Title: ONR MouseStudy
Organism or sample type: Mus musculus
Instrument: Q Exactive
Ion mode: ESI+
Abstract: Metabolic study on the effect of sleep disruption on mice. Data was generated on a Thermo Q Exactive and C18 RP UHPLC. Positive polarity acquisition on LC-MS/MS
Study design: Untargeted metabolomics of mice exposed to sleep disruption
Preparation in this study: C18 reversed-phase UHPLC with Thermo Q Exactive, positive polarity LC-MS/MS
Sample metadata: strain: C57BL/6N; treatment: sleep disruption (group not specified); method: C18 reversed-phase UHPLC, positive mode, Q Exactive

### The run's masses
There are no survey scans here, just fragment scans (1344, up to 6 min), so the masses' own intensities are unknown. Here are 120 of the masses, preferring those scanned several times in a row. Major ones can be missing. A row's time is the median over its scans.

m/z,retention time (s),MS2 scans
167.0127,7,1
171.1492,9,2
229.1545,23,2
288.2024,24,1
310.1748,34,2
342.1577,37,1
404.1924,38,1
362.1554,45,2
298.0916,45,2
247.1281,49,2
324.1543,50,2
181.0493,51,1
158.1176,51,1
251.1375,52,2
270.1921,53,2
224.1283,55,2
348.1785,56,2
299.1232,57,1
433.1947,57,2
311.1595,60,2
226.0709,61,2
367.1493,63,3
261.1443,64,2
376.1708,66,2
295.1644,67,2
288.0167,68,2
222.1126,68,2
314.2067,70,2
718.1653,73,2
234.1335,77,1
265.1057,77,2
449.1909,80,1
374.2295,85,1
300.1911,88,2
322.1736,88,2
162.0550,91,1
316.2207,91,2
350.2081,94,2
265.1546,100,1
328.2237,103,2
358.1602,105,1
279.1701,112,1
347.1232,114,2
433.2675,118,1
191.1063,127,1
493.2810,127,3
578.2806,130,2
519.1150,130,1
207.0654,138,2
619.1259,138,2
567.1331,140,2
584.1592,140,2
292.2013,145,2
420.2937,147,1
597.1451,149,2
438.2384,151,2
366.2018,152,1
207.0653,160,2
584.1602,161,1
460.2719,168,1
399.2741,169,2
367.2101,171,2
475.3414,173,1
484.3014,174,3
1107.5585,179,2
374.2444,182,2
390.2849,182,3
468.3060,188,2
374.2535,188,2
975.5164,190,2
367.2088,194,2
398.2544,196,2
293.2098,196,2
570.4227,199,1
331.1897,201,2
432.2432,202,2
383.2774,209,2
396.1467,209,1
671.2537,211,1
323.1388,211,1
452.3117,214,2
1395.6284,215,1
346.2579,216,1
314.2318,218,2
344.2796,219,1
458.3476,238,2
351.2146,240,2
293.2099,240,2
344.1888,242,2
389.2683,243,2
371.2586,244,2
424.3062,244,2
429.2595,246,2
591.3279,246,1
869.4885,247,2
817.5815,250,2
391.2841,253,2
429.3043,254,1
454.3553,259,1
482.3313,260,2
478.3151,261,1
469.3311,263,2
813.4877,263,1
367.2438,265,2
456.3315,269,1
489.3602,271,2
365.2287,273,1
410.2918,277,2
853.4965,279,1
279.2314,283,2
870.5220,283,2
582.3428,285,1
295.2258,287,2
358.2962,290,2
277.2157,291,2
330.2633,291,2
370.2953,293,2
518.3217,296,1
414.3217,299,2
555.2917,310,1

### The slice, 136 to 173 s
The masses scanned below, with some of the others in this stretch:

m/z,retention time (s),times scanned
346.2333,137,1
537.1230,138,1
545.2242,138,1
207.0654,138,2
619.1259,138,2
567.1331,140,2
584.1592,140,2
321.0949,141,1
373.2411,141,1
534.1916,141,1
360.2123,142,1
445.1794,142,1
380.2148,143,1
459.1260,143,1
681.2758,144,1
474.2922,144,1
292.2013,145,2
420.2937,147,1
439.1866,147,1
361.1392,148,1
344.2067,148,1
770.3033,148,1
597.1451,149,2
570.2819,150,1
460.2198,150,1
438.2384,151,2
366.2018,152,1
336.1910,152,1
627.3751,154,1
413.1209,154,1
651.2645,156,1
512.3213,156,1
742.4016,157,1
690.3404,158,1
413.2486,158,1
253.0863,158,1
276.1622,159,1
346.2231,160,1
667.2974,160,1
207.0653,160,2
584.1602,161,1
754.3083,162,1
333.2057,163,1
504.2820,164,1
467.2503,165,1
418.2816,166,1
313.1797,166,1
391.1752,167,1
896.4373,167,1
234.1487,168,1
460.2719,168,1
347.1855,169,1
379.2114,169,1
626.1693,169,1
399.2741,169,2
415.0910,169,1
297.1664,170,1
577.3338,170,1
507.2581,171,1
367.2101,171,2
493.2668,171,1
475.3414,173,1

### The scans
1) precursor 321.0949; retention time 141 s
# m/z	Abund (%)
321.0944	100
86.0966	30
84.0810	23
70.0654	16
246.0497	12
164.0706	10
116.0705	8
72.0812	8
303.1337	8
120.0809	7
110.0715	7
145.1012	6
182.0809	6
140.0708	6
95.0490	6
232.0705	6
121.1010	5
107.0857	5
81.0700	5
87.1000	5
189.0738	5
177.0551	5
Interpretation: Small ions: 140.0708 C7H10NO2+, 121.1010 C9H13+, 120.0809 C8H10N+, 116.0705 C5H10NO2+, 107.0857 C8H11+, 86.0966 C5H12N+, 84.0810 C5H10N+, 81.0700 C6H9+, 72.0812 C4H10N+, 70.0654 C4H8N+. Possible markers: 120.0809 (phenylalanine immonium), 86.0966 (leucine or isoleucine immonium), 84.0810 (lysine or pipecolate immonium). Formula: undetermined. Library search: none.

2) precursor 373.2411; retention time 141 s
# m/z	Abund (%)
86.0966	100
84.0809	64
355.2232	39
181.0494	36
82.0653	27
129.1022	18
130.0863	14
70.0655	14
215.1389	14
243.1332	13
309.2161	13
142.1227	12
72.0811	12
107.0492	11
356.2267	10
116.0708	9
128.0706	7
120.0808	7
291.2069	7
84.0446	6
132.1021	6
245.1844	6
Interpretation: Small ions: 142.1227 C8H16NO+, 132.1021 C6H14NO2+, 130.0863 C6H12NO2+, 128.0706 C6H10NO2+, 120.0808 C8H10N+, 116.0708 C5H10NO2+, 107.0492 C7H7O+, 86.0966 C5H12N+, 84.0809 C5H10N+, 84.0446 C4H6NO+, 82.0653 C5H8N+, 72.0811 C4H10N+, 70.0655 C4H8N+. Possible markers: 86.0966 (leucine or isoleucine immonium), 84.0809 (lysine or pipecolate immonium). Formula: undetermined. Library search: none.

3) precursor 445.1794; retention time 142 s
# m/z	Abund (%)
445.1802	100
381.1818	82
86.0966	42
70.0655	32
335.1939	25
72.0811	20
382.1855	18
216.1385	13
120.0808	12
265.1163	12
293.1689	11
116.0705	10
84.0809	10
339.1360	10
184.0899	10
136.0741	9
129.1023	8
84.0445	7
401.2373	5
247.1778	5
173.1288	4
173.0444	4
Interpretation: Likely formula C18H34N2O5S2 ([M+Na]+, ion C18H34N2NaO5S2+). Another ion of the same compound would help confirm this. Confidence 0.75.
Annotated peaks: m/z 445.1802 C18H34N2NaO5S2+ (precursor); m/z 381.1818 C17H30N2NaO4S+ (loss of CH4OS); m/z 339.1360 C14H24N2NaO4S+; m/z 335.1939 C16H28N2NaO4+; m/z 293.1689 C16H25N2OS+; m/z 265.1163 C11H18N2NaO4+; m/z 247.1778 C13H24N2NaO+; m/z 216.1385 C14H18NO+; m/z 173.1288 C8H17N2O2+; m/z 136.0741 C6H11NNaO+; m/z 129.1023 C6H13N2O+; m/z 120.0808 C8H10N+; m/z 116.0705 C5H10NO2+; m/z 86.0966 C5H12N+; m/z 84.0809 C5H10N+; m/z 84.0445 C4H6NO+; m/z 72.0811 C4H10N+; m/z 70.0655 C4H8N+

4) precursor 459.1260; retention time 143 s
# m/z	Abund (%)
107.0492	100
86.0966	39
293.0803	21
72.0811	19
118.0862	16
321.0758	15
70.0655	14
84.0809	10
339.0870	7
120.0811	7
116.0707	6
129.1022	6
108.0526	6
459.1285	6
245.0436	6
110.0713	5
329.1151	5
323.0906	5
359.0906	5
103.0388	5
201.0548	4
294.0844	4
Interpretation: Small ions: 129.1022 C6H13N2O+, 120.0811 C8H10N+, 118.0862 C5H12NO2+, 116.0707 C5H10NO2+, 110.0713 C5H8N3+, 107.0492 C7H7O+, 86.0966 C5H12N+, 84.0809 C5H10N+, 72.0811 C4H10N+, 70.0655 C4H8N+. Possible markers: 86.0966 (leucine or isoleucine immonium). Formula: undetermined. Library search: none.

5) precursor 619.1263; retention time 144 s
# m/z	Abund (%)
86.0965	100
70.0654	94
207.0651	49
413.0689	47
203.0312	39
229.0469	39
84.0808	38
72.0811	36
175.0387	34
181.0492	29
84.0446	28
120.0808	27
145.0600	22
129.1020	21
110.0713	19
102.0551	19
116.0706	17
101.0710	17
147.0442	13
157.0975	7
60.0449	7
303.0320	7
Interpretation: Small ions: 145.0600 C5H9N2O3+, 120.0808 C8H10N+, 116.0706 C5H10NO2+, 102.0551 C4H8NO2+, 101.0710 C4H9N2O+, 86.0965 C5H12N+, 84.0808 C5H10N+, 84.0446 C4H6NO+, 72.0811 C4H10N+, 70.0654 C4H8N+, 60.0449 C2H6NO+. Possible markers: 120.0808 (phenylalanine immonium), 86.0965 (leucine or isoleucine immonium), 84.0808 (lysine or pipecolate immonium). Formula: undetermined. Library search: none.

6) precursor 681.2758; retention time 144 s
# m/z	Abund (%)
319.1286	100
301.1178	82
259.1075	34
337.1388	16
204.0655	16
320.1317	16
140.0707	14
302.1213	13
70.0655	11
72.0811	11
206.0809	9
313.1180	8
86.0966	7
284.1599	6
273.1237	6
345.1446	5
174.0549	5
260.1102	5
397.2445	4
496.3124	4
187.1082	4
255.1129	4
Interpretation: Small ions: 140.0707 C7H10NO2+, 86.0966 C5H12N+, 72.0811 C4H10N+, 70.0655 C4H8N+. Formula: undetermined. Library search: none.

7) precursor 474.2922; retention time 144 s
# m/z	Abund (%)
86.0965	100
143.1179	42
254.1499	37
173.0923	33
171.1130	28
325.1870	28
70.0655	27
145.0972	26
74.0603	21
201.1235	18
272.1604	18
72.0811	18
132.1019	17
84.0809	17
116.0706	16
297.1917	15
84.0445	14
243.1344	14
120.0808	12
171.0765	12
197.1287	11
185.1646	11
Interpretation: Likely formula C21H39N5O7 ([M+H]+, ion C21H40N5O7+). Confidence 0.87.
Annotated peaks: m/z 325.1870 C15H25N4O4+; m/z 272.1604 C12H22N3O4+; m/z 254.1499 C12H20N3O3+; m/z 243.1344 C11H19N2O4+; m/z 201.1235 C9H17N2O3+; m/z 197.1287 C10H17N2O2+; m/z 185.1646 C10H21N2O+; m/z 173.0923 C7H13N2O3+; m/z 171.1130 C8H15N2O2+; m/z 171.0765 C7H11N2O3+; m/z 145.0972 C6H13N2O2+; m/z 143.1179 C7H15N2O+; m/z 132.1019 C6H14NO2+; m/z 120.0808 C8H10N+; m/z 116.0706 C5H10NO2+; m/z 86.0965 C5H12N+; m/z 84.0809 C5H10N+; m/z 84.0445 C4H6NO+; m/z 74.0603 C3H8NO+; m/z 72.0811 C4H10N+; m/z 70.0655 C4H8N+

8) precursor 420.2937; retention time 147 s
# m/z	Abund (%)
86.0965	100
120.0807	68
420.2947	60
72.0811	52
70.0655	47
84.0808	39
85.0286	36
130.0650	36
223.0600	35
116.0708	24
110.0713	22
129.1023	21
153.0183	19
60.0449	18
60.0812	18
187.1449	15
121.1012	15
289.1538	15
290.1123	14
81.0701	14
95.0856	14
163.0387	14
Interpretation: Small ions: 130.0650 C9H8N+, 129.1023 C6H13N2O+, 121.1012 C9H13+, 120.0807 C8H10N+, 116.0708 C5H10NO2+, 110.0713 C5H8N3+, 95.0856 C7H11+, 86.0965 C5H12N+, 85.0286 C4H5O2+, 84.0808 C5H10N+, 81.0701 C6H9+, 72.0811 C4H10N+, 70.0655 C4H8N+, 60.0812 C3H10N+, 60.0449 C2H6NO+. Possible markers: 130.0650 (indole methylene), 120.0807 (phenylalanine immonium), 110.0713 (histidine immonium). Tentative formulas, best first: C21H42NO7+ 0.14. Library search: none.

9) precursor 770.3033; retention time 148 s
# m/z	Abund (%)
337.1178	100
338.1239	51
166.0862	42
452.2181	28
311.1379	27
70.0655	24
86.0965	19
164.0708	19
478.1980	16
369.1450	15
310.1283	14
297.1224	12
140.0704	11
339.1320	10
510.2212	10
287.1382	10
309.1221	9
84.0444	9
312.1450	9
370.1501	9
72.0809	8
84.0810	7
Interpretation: Small ions: 86.0965 C5H12N+, 84.0810 C5H10N+, 84.0444 C4H6NO+, 72.0809 C4H10N+, 70.0655 C4H8N+. Possible markers: 86.0965 (leucine or isoleucine immonium), 70.0655 (proline immonium). Formula: undetermined. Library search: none.

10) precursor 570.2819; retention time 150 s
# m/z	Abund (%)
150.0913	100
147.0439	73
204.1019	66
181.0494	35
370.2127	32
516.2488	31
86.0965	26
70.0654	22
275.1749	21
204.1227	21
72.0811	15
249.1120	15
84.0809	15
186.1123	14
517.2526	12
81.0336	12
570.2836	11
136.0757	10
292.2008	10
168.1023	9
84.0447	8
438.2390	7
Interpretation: Likely formula C30H39N3O8 ([M+H]+, ion C30H40N3O8+). Confidence 0.73.
Annotated peaks: m/z 570.2836 C30H40N3O8+ (precursor); m/z 516.2488 C30H34N3O5+ (loss of 3 H2O); m/z 438.2390 C25H32N3O4+; m/z 370.2127 C21H28N3O3+; m/z 292.2008 C16H26N3O2+; m/z 275.1749 C16H23N2O2+; m/z 249.1120 C14H17O4+; m/z 204.1227 C9H18NO4+; m/z 204.1019 C12H14NO2+; m/z 186.1123 C9H16NO3+; m/z 181.0494 C9H9O4+; m/z 168.1023 C9H14NO2+; m/z 150.0913 C9H12NO+; m/z 147.0439 C9H7O2+; m/z 136.0757 C8H10NO+; m/z 86.0965 C5H12N+; m/z 84.0809 C5H10N+; m/z 84.0447 C4H6NO+; m/z 81.0336 C5H5O+; m/z 72.0811 C4H10N+; m/z 70.0654 C4H8N+

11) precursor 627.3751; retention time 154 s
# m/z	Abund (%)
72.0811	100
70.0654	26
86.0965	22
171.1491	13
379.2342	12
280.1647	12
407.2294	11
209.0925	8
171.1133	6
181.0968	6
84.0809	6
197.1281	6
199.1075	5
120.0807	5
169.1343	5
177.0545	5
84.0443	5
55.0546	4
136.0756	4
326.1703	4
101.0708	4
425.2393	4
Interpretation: Likely formula C29H50N6O9 ([M+H]+, ion C29H51N6O9+). Confidence 0.77.
Candidates for C29H50N6O9 [M+H]+, with the chance of each: CC(C)CC(NC(=O)C(C)NC(=O)C(NC(=O)C(NC(=O)C1CCCN1C(=O)C(N)CCC(=O)O)C(C)C)C(C)C)C(=O)O (in silico) (12%); none of these (88%)
Annotated peaks: m/z 425.2393 C20H33N4O6+; m/z 326.1703 C15H24N3O5+; m/z 280.1647 C14H22N3O3+; m/z 209.0925 C10H13N2O3+; m/z 199.1075 C9H15N2O3+; m/z 197.1281 C10H17N2O2+; m/z 181.0968 C9H13N2O2+; m/z 177.0545 C10H9O3+; m/z 171.1491 C9H19N2O+; m/z 171.1133 C8H15N2O2+; m/z 169.1343 C9H17N2O+; m/z 136.0756 C8H10NO+; m/z 120.0807 C8H10N+; m/z 101.0708 C4H9N2O+; m/z 86.0965 C5H12N+; m/z 84.0809 C5H10N+; m/z 84.0443 C4H6NO+; m/z 72.0811 C4H10N+; m/z 70.0654 C4H8N+; m/z 55.0546 C4H7+

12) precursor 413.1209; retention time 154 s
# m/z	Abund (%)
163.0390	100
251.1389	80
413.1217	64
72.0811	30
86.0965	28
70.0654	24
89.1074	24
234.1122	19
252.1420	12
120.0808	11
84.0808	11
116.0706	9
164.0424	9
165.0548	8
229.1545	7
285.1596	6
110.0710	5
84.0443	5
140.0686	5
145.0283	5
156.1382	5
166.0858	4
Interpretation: Small ions: 120.0808 C8H10N+, 116.0706 C5H10NO2+, 110.0710 C5H8N3+, 89.1074 C4H13N2+, 86.0965 C5H12N+, 84.0808 C5H10N+, 84.0443 C4H6NO+, 72.0811 C4H10N+, 70.0654 C4H8N+. Possible markers: 86.0965 (leucine or isoleucine immonium), 70.0654 (proline immonium). Formula: undetermined. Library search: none.

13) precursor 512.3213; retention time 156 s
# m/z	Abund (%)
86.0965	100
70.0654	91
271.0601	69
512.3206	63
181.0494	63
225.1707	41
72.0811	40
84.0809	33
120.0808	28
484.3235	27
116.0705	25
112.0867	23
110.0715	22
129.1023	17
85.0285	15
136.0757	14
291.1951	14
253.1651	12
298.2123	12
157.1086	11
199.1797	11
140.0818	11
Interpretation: Likely formula C27H45NO8 ([M+H]+, ion C27H46NO8+). A better scan would help confirm this. Confidence 0.71.
Candidates for C27H45NO8 [M+H]+, with the chance of each: CC1OC(OC2CCC3(C)C(CCC4C3CCC3(C)C(CC[N+](=O)[O-])CCC43O)C2)C(O)C(O)C1O (31%); CC1OC(OC2CCC3(C)C(CCC4C3CCC3(C)C(C(C)[N+](=O)[O-])CCC43O)C2)C(O)C(O)C1O (13%); none of these (56%)
Annotated peaks: m/z 512.3206 C27H46NO8+ (precursor); m/z 291.1951 C18H27O3+; m/z 271.0601 C15H11O5+; m/z 253.1651 C11H25O6+; m/z 181.0494 C9H9O4+; m/z 136.0757 C8H10NO+; m/z 120.0808 C8H10N+; m/z 116.0705 C5H10NO2+; m/z 86.0965 C5H12N+; m/z 85.0285 C4H5O2+; m/z 84.0809 C5H10N+; m/z 72.0811 C4H10N+; m/z 70.0654 C4H8N+

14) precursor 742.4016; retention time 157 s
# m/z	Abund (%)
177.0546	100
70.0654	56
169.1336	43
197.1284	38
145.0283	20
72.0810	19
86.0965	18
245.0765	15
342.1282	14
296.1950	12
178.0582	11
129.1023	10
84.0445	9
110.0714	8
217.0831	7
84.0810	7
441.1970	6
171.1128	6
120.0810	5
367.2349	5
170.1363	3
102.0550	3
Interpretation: Tentative composition C33H56N7O12+. A better scan would help confirm this. Confidence 0.60.
Annotated peaks: m/z 367.2349 C18H31N4O4+; m/z 245.0765 C9H13N2O6+; m/z 217.0831 C9H9N6O+; m/z 197.1284 C10H17N2O2+; m/z 177.0546 C10H9O3+; m/z 171.1128 C8H15N2O2+; m/z 169.1336 C9H17N2O+; m/z 145.0283 C9H5O2+; m/z 129.1023 C6H13N2O+; m/z 120.0810 C8H10N+; m/z 110.0714 C5H8N3+; m/z 86.0965 C5H12N+; m/z 84.0810 C5H10N+; m/z 84.0445 C4H6NO+; m/z 72.0810 C4H10N+; m/z 70.0654 C4H8N+

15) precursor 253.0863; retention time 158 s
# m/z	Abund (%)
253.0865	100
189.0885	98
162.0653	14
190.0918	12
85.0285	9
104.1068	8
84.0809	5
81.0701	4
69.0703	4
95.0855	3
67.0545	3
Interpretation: Likely formula C11H18O3S ([M+Na]+, ion C11H18NaO3S+). Another ion of the same compound would help confirm this. Confidence 0.78.
Annotated peaks: m/z 253.0865 C11H18NaO3S+ (precursor); m/z 189.0885 C10H14NaO2+ (loss of CH4OS); m/z 85.0285 C4H5O2+; m/z 81.0701 C6H9+

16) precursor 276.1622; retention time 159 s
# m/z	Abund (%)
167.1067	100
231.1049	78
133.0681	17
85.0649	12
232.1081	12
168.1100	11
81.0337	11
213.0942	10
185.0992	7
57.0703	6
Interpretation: Losses from the precursor: C2H7N to 231.1049. Tentative formulas, best first: C13H26NO3S+ 0.74. If right, neutral C13H25NO3S, [M+H]+. Under C13H26NO3S+: fragments: 231.1049 C11H19O3S+, 213.0942 C11H17O2S+, 185.0992 C10H17OS+, 167.1067 C10H15O2+, 133.0681 C6H13OS+, 85.0649 C5H9O+, 81.0337 C5H5O+, 57.0703 C4H9+. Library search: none.

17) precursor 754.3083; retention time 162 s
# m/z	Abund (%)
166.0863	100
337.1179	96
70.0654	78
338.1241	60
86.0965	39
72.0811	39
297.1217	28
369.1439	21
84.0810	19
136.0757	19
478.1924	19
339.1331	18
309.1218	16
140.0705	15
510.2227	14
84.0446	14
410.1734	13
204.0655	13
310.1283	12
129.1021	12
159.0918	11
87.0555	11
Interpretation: Small ions: 159.0918 C10H11N2+, 136.0757 C8H10NO+, 87.0555 C3H7N2O+, 86.0965 C5H12N+, 84.0810 C5H10N+, 84.0446 C4H6NO+, 72.0811 C4H10N+, 70.0654 C4H8N+. Possible markers: 136.0757 (tyrosine immonium), 86.0965 (leucine or isoleucine immonium), 84.0810 (lysine or pipecolate immonium). Formula: undetermined. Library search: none.

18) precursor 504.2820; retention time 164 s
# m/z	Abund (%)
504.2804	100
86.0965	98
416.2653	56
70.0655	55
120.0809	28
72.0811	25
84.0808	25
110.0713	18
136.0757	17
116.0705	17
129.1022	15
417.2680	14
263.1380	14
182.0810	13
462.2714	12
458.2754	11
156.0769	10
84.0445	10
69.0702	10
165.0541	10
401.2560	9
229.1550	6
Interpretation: Losses from the precursor: C2H2O to 462.2714, CH2O2 to 458.2754. Small ions: 136.0757 C8H10NO+, 129.1022 C6H13N2O+, 120.0809 C8H10N+, 116.0705 C5H10NO2+, 86.0965 C5H12N+, 84.0808 C5H10N+, 84.0445 C4H6NO+, 72.0811 C4H10N+, 70.0655 C4H8N+, 69.0702 C5H9+. Possible markers: 136.0757 (tyrosine immonium), 120.0809 (phenylalanine immonium), 86.0965 (leucine or isoleucine immonium). Formula: undetermined. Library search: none.

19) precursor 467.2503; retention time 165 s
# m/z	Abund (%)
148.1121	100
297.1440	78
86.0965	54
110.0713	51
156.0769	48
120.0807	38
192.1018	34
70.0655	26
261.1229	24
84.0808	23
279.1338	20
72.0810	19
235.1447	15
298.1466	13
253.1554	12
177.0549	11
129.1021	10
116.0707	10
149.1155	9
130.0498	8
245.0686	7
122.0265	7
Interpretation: Tentative composition C22H35N4O7+. A better scan would help confirm this. Confidence 0.73.
Annotated peaks: m/z 297.1440 C14H21N2O5+; m/z 279.1338 C14H19N2O4+; m/z 261.1229 C14H17N2O3+; m/z 253.1554 C13H21N2O3+; m/z 235.1447 C13H19N2O2+; m/z 192.1018 C11H14NO2+; m/z 177.0549 C10H9O3+; m/z 156.0769 C6H10N3O2+; m/z 148.1121 C10H14N+; m/z 130.0498 C5H8NO3+; m/z 129.1021 C6H13N2O+; m/z 120.0807 C8H10N+; m/z 116.0707 C5H10NO2+; m/z 110.0713 C5H8N3+; m/z 86.0965 C5H12N+; m/z 84.0808 C5H10N+; m/z 72.0810 C4H10N+; m/z 70.0655 C4H8N+

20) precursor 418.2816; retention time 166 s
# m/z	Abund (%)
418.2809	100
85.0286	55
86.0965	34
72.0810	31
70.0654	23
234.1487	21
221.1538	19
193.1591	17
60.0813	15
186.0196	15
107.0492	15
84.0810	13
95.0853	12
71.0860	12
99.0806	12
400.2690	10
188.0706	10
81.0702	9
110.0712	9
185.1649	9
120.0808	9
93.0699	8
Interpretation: Tentative composition C21H40NO7+. A better scan would help confirm this. Confidence 0.65.
Annotated peaks: m/z 418.2809 C21H40NO7+ (precursor); m/z 400.2690 C21H38NO6+ (loss of H2O); m/z 221.1538 C14H21O2+; m/z 193.1591 C13H21O+; m/z 188.0706 C11H10NO2+; m/z 120.0808 C8H10N+; m/z 107.0492 C7H7O+; m/z 99.0806 C6H11O+; m/z 95.0853 C7H11+; m/z 93.0699 C7H9+; m/z 86.0965 C5H12N+; m/z 85.0286 C4H5O2+; m/z 84.0810 C5H10N+; m/z 81.0702 C6H9+; m/z 72.0810 C4H10N+; m/z 71.0860 C5H11+; m/z 70.0654 C4H8N+; m/z 60.0813 C3H10N+

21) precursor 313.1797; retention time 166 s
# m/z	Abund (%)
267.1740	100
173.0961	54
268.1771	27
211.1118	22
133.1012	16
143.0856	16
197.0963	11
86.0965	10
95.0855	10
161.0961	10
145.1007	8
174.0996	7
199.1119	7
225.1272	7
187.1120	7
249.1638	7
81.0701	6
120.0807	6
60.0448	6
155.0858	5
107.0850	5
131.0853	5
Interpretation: Losses from the precursor: CH2O2 to 267.1740. Small ions: 145.1007 C11H13+, 143.0856 C11H11+, 133.1012 C10H13+, 120.0807 C8H10N+, 95.0855 C7H11+, 86.0965 C5H12N+, 81.0701 C6H9+, 60.0448 C2H6NO+. Formula: undetermined. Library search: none.

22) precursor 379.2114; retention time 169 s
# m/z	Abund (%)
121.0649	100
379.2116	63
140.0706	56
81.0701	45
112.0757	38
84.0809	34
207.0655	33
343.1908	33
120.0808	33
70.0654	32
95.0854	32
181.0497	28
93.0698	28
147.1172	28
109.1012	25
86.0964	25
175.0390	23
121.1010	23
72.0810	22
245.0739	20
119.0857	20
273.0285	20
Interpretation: Losses from the precursor: 2 H2O to 343.1908. Small ions: 147.1172 C11H15+, 140.0706 C7H10NO2+, 121.1010 C9H13+, 121.0649 C8H9O+, 120.0808 C8H10N+, 119.0857 C9H11+, 112.0757 C6H10NO+, 109.1012 C8H13+, 95.0854 C7H11+, 93.0698 C7H9+, 86.0964 C5H12N+, 84.0809 C5H10N+, 81.0701 C6H9+, 72.0810 C4H10N+, 70.0654 C4H8N+. Possible markers: 120.0808 (phenylalanine immonium), 86.0964 (leucine or isoleucine immonium), 84.0809 (lysine or pipecolate immonium). Formula: undetermined. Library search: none.

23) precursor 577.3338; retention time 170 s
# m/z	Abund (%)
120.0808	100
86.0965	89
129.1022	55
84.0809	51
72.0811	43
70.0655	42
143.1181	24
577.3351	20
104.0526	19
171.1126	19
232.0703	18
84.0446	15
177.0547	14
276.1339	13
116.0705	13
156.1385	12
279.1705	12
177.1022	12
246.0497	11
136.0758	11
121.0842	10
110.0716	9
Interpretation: Small ions: 156.1385 C9H18NO+, 143.1181 C7H15N2O+, 136.0758 C8H10NO+, 129.1022 C6H13N2O+, 120.0808 C8H10N+, 116.0705 C5H10NO2+, 86.0965 C5H12N+, 84.0809 C5H10N+, 84.0446 C4H6NO+, 72.0811 C4H10N+, 70.0655 C4H8N+. Possible markers: 120.0808 (phenylalanine immonium), 86.0965 (leucine or isoleucine immonium), 84.0809 (lysine or pipecolate immonium). Tentative formulas, best first: C28H45N6O7+ 0.09. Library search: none.

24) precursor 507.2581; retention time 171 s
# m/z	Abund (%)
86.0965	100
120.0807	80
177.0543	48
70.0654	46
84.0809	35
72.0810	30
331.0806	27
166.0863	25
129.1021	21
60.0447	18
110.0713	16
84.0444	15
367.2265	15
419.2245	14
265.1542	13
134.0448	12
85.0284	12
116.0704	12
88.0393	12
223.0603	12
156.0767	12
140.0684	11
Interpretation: Small ions: 156.0767 C6H10N3O2+, 120.0807 C8H10N+, 116.0704 C5H10NO2+, 110.0713 C5H8N3+, 88.0393 C3H6NO2+, 86.0965 C5H12N+, 85.0284 C4H5O2+, 84.0809 C5H10N+, 84.0444 C4H6NO+, 72.0810 C4H10N+, 70.0654 C4H8N+, 60.0447 C2H6NO+. Possible markers: 120.0807 (phenylalanine immonium), 110.0713 (histidine immonium), 86.0965 (leucine or isoleucine immonium). Formula: undetermined. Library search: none.

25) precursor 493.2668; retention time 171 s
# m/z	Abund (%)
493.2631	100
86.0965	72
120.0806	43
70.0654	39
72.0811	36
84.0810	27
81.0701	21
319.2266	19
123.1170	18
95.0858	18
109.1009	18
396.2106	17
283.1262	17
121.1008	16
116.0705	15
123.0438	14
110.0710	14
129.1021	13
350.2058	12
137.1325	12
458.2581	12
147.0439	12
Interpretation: Small ions: 137.1325 C10H17+, 123.1170 C9H15+, 121.1008 C9H13+, 120.0806 C8H10N+, 116.0705 C5H10NO2+, 110.0710 C5H8N3+, 109.1009 C8H13+, 95.0858 C7H11+, 86.0965 C5H12N+, 84.0810 C5H10N+, 81.0701 C6H9+, 72.0811 C4H10N+, 70.0654 C4H8N+. Possible markers: 120.0806 (phenylalanine immonium), 110.0710 (histidine immonium), 86.0965 (leucine or isoleucine immonium). Formula: undetermined. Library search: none.

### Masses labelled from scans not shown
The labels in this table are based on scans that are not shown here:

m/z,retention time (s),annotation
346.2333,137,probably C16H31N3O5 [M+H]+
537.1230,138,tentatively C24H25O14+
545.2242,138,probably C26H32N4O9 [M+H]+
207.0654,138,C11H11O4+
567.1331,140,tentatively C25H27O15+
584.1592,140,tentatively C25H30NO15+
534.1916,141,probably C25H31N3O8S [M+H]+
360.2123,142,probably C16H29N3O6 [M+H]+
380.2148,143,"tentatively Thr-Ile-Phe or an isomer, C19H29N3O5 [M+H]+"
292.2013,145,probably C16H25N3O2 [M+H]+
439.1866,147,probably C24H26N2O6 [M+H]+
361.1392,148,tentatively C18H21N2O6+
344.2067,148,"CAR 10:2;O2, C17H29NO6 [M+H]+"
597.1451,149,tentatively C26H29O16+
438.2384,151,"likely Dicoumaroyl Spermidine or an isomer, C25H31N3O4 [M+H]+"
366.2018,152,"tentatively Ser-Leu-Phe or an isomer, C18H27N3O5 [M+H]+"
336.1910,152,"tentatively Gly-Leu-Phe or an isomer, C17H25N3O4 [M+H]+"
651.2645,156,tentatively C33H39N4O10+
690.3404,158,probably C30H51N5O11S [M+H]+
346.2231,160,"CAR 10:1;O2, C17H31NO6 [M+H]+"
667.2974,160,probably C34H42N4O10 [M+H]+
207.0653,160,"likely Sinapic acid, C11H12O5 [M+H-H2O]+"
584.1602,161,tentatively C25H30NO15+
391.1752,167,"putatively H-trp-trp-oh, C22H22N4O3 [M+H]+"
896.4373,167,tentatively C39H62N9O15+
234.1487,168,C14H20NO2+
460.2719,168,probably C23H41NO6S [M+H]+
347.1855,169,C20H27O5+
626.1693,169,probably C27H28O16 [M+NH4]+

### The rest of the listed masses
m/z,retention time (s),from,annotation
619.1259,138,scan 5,not assigned
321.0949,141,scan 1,not assigned
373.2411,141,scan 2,not assigned
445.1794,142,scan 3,probably C18H34N2O5S2 [M+Na]+
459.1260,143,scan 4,not assigned
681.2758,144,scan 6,not assigned
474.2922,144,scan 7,probably C21H39N5O7 [M+H]+
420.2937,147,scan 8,not assigned
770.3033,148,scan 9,not assigned
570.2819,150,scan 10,probably C30H39N3O8 [M+H]+
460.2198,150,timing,probably [M+Na]+ of the molecule that gives 438.2384 (likely Dicoumaroyl Spermidine or an isomer)
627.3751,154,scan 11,probably C29H50N6O9 [M+H]+
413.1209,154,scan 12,not assigned
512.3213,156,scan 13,probably C27H45NO8 [M+H]+
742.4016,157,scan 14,tentatively C33H56N7O12+
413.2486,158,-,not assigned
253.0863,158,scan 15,probably C11H18O3S [M+Na]+
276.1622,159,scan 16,not assigned
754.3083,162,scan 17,not assigned
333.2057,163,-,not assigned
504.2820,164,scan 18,not assigned
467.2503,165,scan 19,tentatively C22H35N4O7+
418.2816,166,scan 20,tentatively C21H40NO7+
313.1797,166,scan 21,not assigned
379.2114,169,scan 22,not assigned
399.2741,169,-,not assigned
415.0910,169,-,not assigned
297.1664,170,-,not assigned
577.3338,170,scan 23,not assigned
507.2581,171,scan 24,not assigned
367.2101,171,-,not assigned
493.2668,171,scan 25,not assigned
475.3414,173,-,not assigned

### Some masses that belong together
- At 151 s, 2 masses probably come from one molecule, likely Dicoumaroyl Spermidine or an isomer (C25H31N3O4): 438.2384 [M+H]+ and 460.2198 [M+Na]+.